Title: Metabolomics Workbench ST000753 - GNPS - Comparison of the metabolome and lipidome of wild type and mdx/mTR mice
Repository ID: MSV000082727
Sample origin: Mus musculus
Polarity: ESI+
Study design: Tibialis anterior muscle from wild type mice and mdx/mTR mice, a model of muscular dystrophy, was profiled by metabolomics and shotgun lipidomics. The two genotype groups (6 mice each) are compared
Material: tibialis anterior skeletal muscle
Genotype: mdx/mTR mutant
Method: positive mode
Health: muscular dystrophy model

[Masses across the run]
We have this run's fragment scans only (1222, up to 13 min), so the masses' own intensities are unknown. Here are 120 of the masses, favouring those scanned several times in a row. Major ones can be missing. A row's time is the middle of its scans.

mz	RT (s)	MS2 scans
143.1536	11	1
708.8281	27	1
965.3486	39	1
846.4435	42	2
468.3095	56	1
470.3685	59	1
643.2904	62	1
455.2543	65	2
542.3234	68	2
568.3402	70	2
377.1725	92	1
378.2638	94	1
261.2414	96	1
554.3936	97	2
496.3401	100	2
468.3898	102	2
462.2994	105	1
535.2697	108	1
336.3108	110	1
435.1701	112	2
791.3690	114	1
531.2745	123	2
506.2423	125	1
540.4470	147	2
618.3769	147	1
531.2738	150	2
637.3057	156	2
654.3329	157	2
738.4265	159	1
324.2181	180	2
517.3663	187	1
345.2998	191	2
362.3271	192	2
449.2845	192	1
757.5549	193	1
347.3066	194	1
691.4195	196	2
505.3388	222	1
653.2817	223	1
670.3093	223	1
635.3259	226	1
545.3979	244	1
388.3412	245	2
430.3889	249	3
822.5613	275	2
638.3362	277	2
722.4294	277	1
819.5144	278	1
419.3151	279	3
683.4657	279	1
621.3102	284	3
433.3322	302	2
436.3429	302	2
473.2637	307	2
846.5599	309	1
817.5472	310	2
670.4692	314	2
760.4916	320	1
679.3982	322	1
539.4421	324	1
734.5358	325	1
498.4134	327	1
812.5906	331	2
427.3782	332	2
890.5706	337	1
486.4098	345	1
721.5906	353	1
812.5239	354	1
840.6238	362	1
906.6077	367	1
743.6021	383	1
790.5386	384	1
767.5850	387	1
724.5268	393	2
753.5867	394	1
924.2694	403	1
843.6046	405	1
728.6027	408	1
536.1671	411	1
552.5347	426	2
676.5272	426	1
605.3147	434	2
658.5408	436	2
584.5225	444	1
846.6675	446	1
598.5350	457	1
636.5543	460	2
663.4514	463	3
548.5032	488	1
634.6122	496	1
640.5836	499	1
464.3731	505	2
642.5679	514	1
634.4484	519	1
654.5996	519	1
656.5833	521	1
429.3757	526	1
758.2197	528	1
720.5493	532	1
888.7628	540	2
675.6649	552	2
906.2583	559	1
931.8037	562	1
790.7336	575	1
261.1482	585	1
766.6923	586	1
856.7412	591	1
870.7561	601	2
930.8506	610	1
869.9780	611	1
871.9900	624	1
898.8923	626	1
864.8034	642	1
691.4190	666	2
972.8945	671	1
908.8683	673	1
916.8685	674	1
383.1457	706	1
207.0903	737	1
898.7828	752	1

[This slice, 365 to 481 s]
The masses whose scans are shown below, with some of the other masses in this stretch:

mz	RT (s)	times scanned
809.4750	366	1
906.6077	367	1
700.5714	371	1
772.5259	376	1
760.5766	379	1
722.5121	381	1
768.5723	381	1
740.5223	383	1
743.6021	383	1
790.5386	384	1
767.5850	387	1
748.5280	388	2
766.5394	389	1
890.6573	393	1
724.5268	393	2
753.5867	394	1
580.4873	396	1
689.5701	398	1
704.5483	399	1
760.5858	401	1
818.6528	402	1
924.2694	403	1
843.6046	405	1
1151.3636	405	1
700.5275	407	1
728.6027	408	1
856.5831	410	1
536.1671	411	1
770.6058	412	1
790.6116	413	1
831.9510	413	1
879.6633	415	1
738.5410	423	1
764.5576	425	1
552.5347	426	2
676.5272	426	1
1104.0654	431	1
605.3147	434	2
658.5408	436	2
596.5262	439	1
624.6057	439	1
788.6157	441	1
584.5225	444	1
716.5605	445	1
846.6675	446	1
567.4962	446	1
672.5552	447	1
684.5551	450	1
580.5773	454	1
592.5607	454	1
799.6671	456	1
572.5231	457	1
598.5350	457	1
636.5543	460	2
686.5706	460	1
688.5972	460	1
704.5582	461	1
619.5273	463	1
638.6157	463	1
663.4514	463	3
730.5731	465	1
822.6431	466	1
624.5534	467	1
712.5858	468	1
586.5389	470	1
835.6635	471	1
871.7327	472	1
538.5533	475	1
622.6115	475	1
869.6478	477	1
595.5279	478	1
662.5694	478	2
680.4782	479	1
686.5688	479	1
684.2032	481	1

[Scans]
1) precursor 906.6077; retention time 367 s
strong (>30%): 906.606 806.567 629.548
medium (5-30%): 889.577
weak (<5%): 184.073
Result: Ion formula probably C47H89NO13P+. (p = 0.89). Likely class: Glycerophospholipids.
Peak assignments: 906.606 C47H89NO13P+ precursor; 889.577 C47H86O13P+; 629.548 C41H73O4+; 184.073 C5H15NO4P+

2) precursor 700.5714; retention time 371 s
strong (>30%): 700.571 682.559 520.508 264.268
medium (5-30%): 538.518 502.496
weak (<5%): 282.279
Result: [M+H]+ of HexCer 18:1;O2/16:0, C40H77NO8 (rule-based lipid annotation).
Peak assignments: 700.571 C40H78NO8+ precursor; 682.559 C40H76NO7+; 538.518 C34H68NO3+; 520.508 C34H66NO2+; 502.496 C34H64NO+; 282.279 C18H36NO+; 264.268 C18H34N+

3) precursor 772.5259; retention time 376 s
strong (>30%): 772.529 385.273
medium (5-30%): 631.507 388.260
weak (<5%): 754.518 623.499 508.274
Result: Likely the lipid PE O-40:9 (C45H74NO7P, [M+H]+). (p = 0.72).
Peak assignments: 772.529 C45H75NO7P+ precursor; 754.518 C45H73NO6P+; 631.507 C43H67O3+; 388.260 C20H39NO4P+

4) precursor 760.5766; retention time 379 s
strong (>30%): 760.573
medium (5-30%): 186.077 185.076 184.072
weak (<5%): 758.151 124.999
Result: Likely the lipid PC 34:2 (C42H80NO8P, [M+H]+). The selected precursor is its M+2 isotope peak. (p = 0.90)

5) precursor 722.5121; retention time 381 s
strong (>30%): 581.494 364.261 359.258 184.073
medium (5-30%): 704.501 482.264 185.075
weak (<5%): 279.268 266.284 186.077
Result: Composition C41H73NO7P+; not identified further. (p = 1.00). Likely class: Glycerophospholipids.
Peak assignments: 704.501 C41H71NO6P+; 581.494 C39H65O3+; 482.264 C25H41NO6P+; 359.258 C23H35O3+; 266.284 C18H36N+; 184.073 C5H15NO4P+

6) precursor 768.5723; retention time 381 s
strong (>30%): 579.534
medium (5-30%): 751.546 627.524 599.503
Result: [M+NH4]+ of PG 34:0, C40H79O10P (rule-based lipid annotation).
Peak assignments: 751.546 C40H80O10P+; 599.503 C39H67O4+; 579.534 C37H71O4+

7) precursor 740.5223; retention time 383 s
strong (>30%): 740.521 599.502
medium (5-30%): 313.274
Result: [M+H]+ of PE 36:4, C41H74NO8P (rule-based lipid annotation).
Peak assignments: 740.521 C41H75NO8P+ precursor; 599.502 C39H67O4+; 313.274 C19H37O3+

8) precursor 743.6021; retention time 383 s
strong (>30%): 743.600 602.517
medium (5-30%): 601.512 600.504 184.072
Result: Likely the lipid SM 37:2;O2 (C42H83N2O6P, [M+H]+). A better scan would help confirm this. (p = 0.80).
Peak assignments: 743.600 C42H84N2O6P+ precursor; 184.072 C5H15NO4P+

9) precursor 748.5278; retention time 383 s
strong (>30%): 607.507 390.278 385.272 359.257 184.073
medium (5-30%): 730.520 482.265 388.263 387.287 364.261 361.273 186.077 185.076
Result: Composition C43H75NO7P+; not identified further. (p = 1.00). Likely class: Glycerophospholipids.
Peak assignments: 730.520 C43H73NO6P+; 607.507 C41H67O3+; 482.265 C25H41NO6P+; 387.287 C25H39O3+; 361.273 C23H37O3+; 359.257 C23H35O3+; 184.073 C5H15NO4P+

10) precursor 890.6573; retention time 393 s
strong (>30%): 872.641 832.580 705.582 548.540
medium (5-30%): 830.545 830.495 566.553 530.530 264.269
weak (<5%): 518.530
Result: Tentatively the lipid Hex2Cer 36:1;O2 (C48H91NO13, [M+H]+). (p = 0.66).
Peak assignments: 872.641 C48H90NO12+; 832.580 C44H82NO13+; 705.582 C40H81O9+; 566.553 C36H72NO3+; 548.540 C36H70NO2+; 530.530 C36H68NO+; 264.269 C18H34N+

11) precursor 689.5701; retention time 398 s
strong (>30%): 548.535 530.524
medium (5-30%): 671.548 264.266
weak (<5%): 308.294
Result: Reads as inorganic or metal-containing ion. (p = 0.80)

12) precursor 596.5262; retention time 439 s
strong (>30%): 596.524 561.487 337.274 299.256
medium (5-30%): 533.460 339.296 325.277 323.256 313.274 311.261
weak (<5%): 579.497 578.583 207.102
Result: Fragments are those of a diacylglycerol. Mass fits DG 33:2, C36H66O5, as [M+NH4]+. Sum composition; the individual chains are not resolved.
Peak assignments: 596.524 C36H70NO5+ precursor; 579.497 C36H67O5+; 561.487 C36H65O4+; 533.460 C34H61O4+; 337.274 C21H37O3+; 323.256 C20H35O3+; 313.274 C19H37O3+; 299.256 C18H35O3+

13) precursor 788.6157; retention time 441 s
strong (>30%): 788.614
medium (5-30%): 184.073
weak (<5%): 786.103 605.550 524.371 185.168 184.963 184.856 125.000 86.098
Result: Fragments are those of a phosphatidylcholine. Mass fits PC 36:1, C44H86NO8P, as [M+H]+. Sum composition; the individual chains are not resolved.
Peak assignments: 788.614 C44H87NO8P+ precursor; 524.371 C26H55NO7P+; 184.073 C5H15NO4P+; 125.000 C2H6O4P+

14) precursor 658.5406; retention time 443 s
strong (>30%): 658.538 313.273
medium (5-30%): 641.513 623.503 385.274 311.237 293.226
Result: diacylglycerol; DG 16:0_22:6; C41H68O5; [M+NH4]+.
Peak assignments: 658.538 C41H72NO5+ precursor; 641.513 C41H69O5+; 623.503 C41H67O4+; 385.274 C25H37O3+; 313.273 C19H37O3+; 311.237 C22H31O+; 293.226 C22H29+

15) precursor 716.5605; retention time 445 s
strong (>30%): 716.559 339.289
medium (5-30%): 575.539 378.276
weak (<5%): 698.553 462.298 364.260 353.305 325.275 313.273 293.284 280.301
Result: Likely formula C40H78NO7P ([M+H]+, ion C40H79NO7P+). (p = 0.99). Likely class: Glycerophospholipids.
Peak assignments: 716.559 C40H79NO7P+ precursor; 575.539 C38H71O3+; 462.298 C23H45NO6P+; 353.305 C22H41O3+; 339.289 C21H39O3+

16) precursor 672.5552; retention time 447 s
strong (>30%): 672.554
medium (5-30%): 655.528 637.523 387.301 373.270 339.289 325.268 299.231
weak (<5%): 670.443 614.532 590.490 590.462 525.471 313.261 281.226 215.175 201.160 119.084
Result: The fragments point to diacylglycerol: DG 18:1_21:5, C42H70O5, [M+NH4]+.
Peak assignments: 672.554 C42H74NO5+ precursor; 655.528 C42H71O5+; 637.523 C42H69O4+; 373.270 C24H37O3+; 339.289 C21H39O3+; 281.226 C21H29+; 119.084 C9H11+

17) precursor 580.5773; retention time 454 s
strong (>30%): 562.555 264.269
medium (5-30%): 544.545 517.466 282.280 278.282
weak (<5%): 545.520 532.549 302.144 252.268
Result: Reads as inorganic or metal-containing ion. (p = 0.80)

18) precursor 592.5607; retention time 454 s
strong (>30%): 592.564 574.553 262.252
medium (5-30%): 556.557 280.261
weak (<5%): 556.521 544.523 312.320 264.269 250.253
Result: Tentatively the lipid Cer 38:2;O2 (C38H73NO3, [M+H]+). (p = 0.58).
Peak assignments: 592.564 C38H74NO3+ precursor; 574.553 C38H72NO2+; 262.252 C18H32N+; 250.253 C17H32N+

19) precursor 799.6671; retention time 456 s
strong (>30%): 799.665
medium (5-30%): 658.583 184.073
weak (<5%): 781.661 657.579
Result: Level 3: SM 41:2;O2 | C46H91N2O6P | [M+H]+. Only the total of carbons and double bonds is known.
Peak assignments: 799.665 C46H92N2O6P+ precursor; 781.661 C46H90N2O5P+; 184.073 C5H15NO4P+

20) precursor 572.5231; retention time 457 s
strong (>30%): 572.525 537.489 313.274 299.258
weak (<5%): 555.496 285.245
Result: Lipid: DG 15:0_16:0 (C34H66O5, [M+NH4]+).
Peak assignments: 572.525 C34H70NO5+ precursor; 555.496 C34H67O5+; 537.489 C34H65O4+; 313.274 C19H37O3+; 299.258 C18H35O3+

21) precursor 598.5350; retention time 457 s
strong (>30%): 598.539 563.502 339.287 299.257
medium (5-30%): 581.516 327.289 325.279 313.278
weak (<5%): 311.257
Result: Likely formula C36H68O5 ([M+NH4]+, ion C36H72NO5+). (p = 1.00). Likely class: Glycerolipids.
Peak assignments: 598.539 C36H72NO5+ precursor; 581.516 C36H69O5+; 563.502 C36H67O4+; 339.287 C21H39O3+; 327.289 C20H39O3+; 313.278 C22H35N+•; 311.257 C19H35O3+; 299.257 C18H35O3+

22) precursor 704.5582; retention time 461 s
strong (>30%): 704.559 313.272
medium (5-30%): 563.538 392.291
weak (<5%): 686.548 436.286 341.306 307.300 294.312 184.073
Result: Composition C39H79NO7P+; not identified further. (p = 1.00). Likely class: Glycerophospholipids.
Peak assignments: 704.559 C39H79NO7P+ precursor; 686.548 C39H77NO6P+; 563.538 C37H71O3+; 392.291 C20H43NO4P+; 341.306 C21H41O3+; 313.272 C19H37O3+; 307.300 C21H39O+; 184.073 C5H15NO4P+

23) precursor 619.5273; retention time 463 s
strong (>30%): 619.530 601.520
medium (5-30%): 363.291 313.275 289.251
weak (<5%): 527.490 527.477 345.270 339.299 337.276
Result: Likely formula C39H70O5 ([M+H]+, ion C39H71O5+). (p = 0.93). Likely class: Glycerolipids.
Peak assignments: 619.530 C39H71O5+ precursor; 601.520 C39H69O4+; 363.291 C23H39O3+; 337.276 C21H37O3+; 313.275 C19H37O3+; 289.251 C20H33O+

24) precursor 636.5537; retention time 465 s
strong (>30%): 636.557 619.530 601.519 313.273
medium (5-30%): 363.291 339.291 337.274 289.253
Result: Elutes with scan 23, and the two masses fit one molecule, C39H70O5, as [M+H]+ there and [M+NH4]+ here. diacylglycerol; DG 36:3; C39H70O5; [M+NH4]+. Only the total of carbons and double bonds is known.
Peak assignments: 636.557 C39H74NO5+ precursor; 619.530 C39H71O5+; 601.519 C39H69O4+; 363.291 C23H39O3+; 337.274 C21H37O3+; 313.273 C19H37O3+; 289.253 C20H33O+

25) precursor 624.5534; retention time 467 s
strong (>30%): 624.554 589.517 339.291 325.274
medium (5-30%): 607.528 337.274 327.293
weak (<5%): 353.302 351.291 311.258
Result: Level 3: DG 17:1_18:1 | C38H70O5 | [M+NH4]+.
Peak assignments: 624.554 C38H74NO5+ precursor; 607.528 C38H71O5+; 589.517 C38H69O4+; 339.291 C21H39O3+; 337.274 C21H37O3+; 327.293 C23H37N+•; 325.274 C20H37O3+

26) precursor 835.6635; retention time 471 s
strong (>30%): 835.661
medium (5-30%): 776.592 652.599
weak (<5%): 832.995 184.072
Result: Lipid SM 42:2;O2 (C47H93N2O6P, [M+Na]+); chains and positions are not fixed. (p = 0.95).
Peak assignments: 835.661 C47H93N2NaO6P+ precursor; 776.592 C44H84NNaO6P+

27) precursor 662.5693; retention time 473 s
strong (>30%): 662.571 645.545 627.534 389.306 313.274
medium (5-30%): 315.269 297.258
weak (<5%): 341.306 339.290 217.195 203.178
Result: Lipid: DG 16:0_22:4 (C41H72O5, [M+NH4]+).
Peak assignments: 662.571 C41H76NO5+ precursor; 645.545 C41H73O5+; 627.534 C41H71O4+; 389.306 C25H41O3+; 341.306 C21H41O3+; 339.290 C21H39O3+; 315.269 C22H35O+; 313.274 C19H37O3+; 297.258 C22H33+

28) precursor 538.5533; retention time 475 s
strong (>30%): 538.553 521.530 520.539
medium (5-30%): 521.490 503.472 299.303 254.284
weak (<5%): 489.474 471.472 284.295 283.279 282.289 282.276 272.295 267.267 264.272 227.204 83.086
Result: Ion formula probably C35H72NO2+. (p = 0.84).
Peak assignments: 538.553 C35H72NO2+ precursor; 521.530 C35H69O2+; 284.295 C18H38NO+; 272.295 C17H38NO+; 267.267 C18H35O+; 254.284 C17H36N+; 83.086 C6H11+

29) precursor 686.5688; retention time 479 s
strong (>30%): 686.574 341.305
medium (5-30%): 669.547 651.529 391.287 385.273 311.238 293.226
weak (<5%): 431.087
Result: Fragments are those of a diacylglycerol. Mass fits DG 18:0_22:6, C43H72O5, as [M+NH4]+.
Peak assignments: 686.574 C43H76NO5+ precursor; 669.547 C43H73O5+; 651.529 C43H71O4+; 385.273 C25H37O3+; 341.305 C21H41O3+; 311.238 C22H31O+; 293.226 C22H29+

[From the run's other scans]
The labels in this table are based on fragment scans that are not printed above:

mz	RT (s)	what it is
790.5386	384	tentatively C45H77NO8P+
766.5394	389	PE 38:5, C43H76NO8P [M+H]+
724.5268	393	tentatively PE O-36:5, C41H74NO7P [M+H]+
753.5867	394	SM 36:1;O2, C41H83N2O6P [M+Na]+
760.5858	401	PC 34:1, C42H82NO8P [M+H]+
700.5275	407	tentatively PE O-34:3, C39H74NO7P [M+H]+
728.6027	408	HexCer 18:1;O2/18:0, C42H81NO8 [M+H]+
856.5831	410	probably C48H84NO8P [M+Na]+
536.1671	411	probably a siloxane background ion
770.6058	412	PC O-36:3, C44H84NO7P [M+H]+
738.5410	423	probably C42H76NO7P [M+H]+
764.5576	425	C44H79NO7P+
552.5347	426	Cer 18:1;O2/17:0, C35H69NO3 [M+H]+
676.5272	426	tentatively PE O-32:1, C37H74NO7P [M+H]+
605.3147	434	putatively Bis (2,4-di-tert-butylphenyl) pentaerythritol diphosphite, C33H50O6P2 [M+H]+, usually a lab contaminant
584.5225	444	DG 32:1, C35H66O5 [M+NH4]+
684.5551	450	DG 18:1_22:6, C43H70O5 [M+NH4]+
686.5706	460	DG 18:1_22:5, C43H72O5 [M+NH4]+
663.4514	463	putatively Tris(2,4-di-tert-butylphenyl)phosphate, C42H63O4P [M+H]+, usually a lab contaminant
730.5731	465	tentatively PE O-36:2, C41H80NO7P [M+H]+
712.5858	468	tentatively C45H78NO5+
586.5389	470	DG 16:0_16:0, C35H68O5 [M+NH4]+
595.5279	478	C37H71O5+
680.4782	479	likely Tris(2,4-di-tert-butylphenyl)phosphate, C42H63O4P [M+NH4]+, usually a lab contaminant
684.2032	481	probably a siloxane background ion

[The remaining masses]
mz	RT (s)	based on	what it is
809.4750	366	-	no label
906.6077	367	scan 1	tentatively C47H89NO13P+
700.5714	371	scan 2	HexCer 18:1;O2/16:0, C40H77NO8 [M+H]+
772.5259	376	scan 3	likely PE O-40:9, C45H74NO7P [M+H]+
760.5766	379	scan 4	perhaps an isotope peak of C42H81NO8P+
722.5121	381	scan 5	C41H73NO7P+
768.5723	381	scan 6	PG 34:0 or its isomer BMP, C40H79O10P [M+NH4]+
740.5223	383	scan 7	PE 36:4, C41H74NO8P [M+H]+
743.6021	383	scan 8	likely SM 37:2;O2, C42H83N2O6P [M+H]+
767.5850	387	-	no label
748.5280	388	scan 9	C43H75NO7P+
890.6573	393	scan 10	tentatively Hex2Cer 36:1;O2, C48H91NO13 [M+H]+
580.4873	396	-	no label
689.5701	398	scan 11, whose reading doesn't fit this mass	no label
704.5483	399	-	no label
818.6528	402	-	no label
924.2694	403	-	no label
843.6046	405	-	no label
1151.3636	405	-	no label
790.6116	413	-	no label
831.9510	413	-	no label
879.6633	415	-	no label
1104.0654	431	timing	probably [2M+H]+ of the molecule that gives 552.5347 (Cer 18:1;O2/17:0)
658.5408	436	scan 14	DG 16:0_22:6, C41H68O5 [M+NH4]+
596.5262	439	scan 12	DG 33:2, C36H66O5 [M+NH4]+
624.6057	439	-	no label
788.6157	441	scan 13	PC 36:1, C44H86NO8P [M+H]+
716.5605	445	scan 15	probably C40H78NO7P [M+H]+
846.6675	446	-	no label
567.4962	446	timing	probably [M+H]+ of the molecule that gives 584.5225 (DG 32:1)
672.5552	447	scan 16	DG 18:1_21:5, C42H70O5 [M+NH4]+
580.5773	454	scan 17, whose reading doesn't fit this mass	no label
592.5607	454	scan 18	tentatively Cer 38:2;O2, C38H73NO3 [M+H]+
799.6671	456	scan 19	SM 41:2;O2, C46H91N2O6P [M+H]+
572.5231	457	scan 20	DG 15:0_16:0, C34H66O5 [M+NH4]+
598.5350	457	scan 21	probably C36H68O5 [M+NH4]+
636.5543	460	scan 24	DG 36:3, C39H70O5 [M+NH4]+
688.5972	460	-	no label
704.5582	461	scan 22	C39H79NO7P+
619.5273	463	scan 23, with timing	probably [M+H]+ of the molecule that gives 636.5543 (DG 36:3)
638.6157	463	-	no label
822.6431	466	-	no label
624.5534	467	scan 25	DG 17:1_18:1, C38H70O5 [M+NH4]+
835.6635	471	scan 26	SM 42:2;O2, C47H93N2O6P [M+Na]+
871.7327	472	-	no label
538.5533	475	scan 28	tentatively C35H72NO2+
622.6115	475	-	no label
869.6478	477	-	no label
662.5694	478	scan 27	DG 16:0_22:4, C41H72O5 [M+NH4]+
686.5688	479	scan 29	DG 18:0_22:6, C43H72O5 [M+NH4]+

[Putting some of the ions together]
- At 426 s, 2 masses probably come from one molecule, Cer 18:1;O2/17:0 (C35H69NO3): 552.5347 [M+H]+ and 1104.0654 [2M+H]+.
- At 444 s, 2 masses probably come from one molecule, DG 32:1 (C35H66O5): 584.5225 [M+NH4]+ and 567.4962 [M+H]+.
- At 460 s, 2 masses probably come from one molecule, DG 36:3 (C39H70O5): 636.5543 [M+NH4]+ and 619.5273 [M+H]+.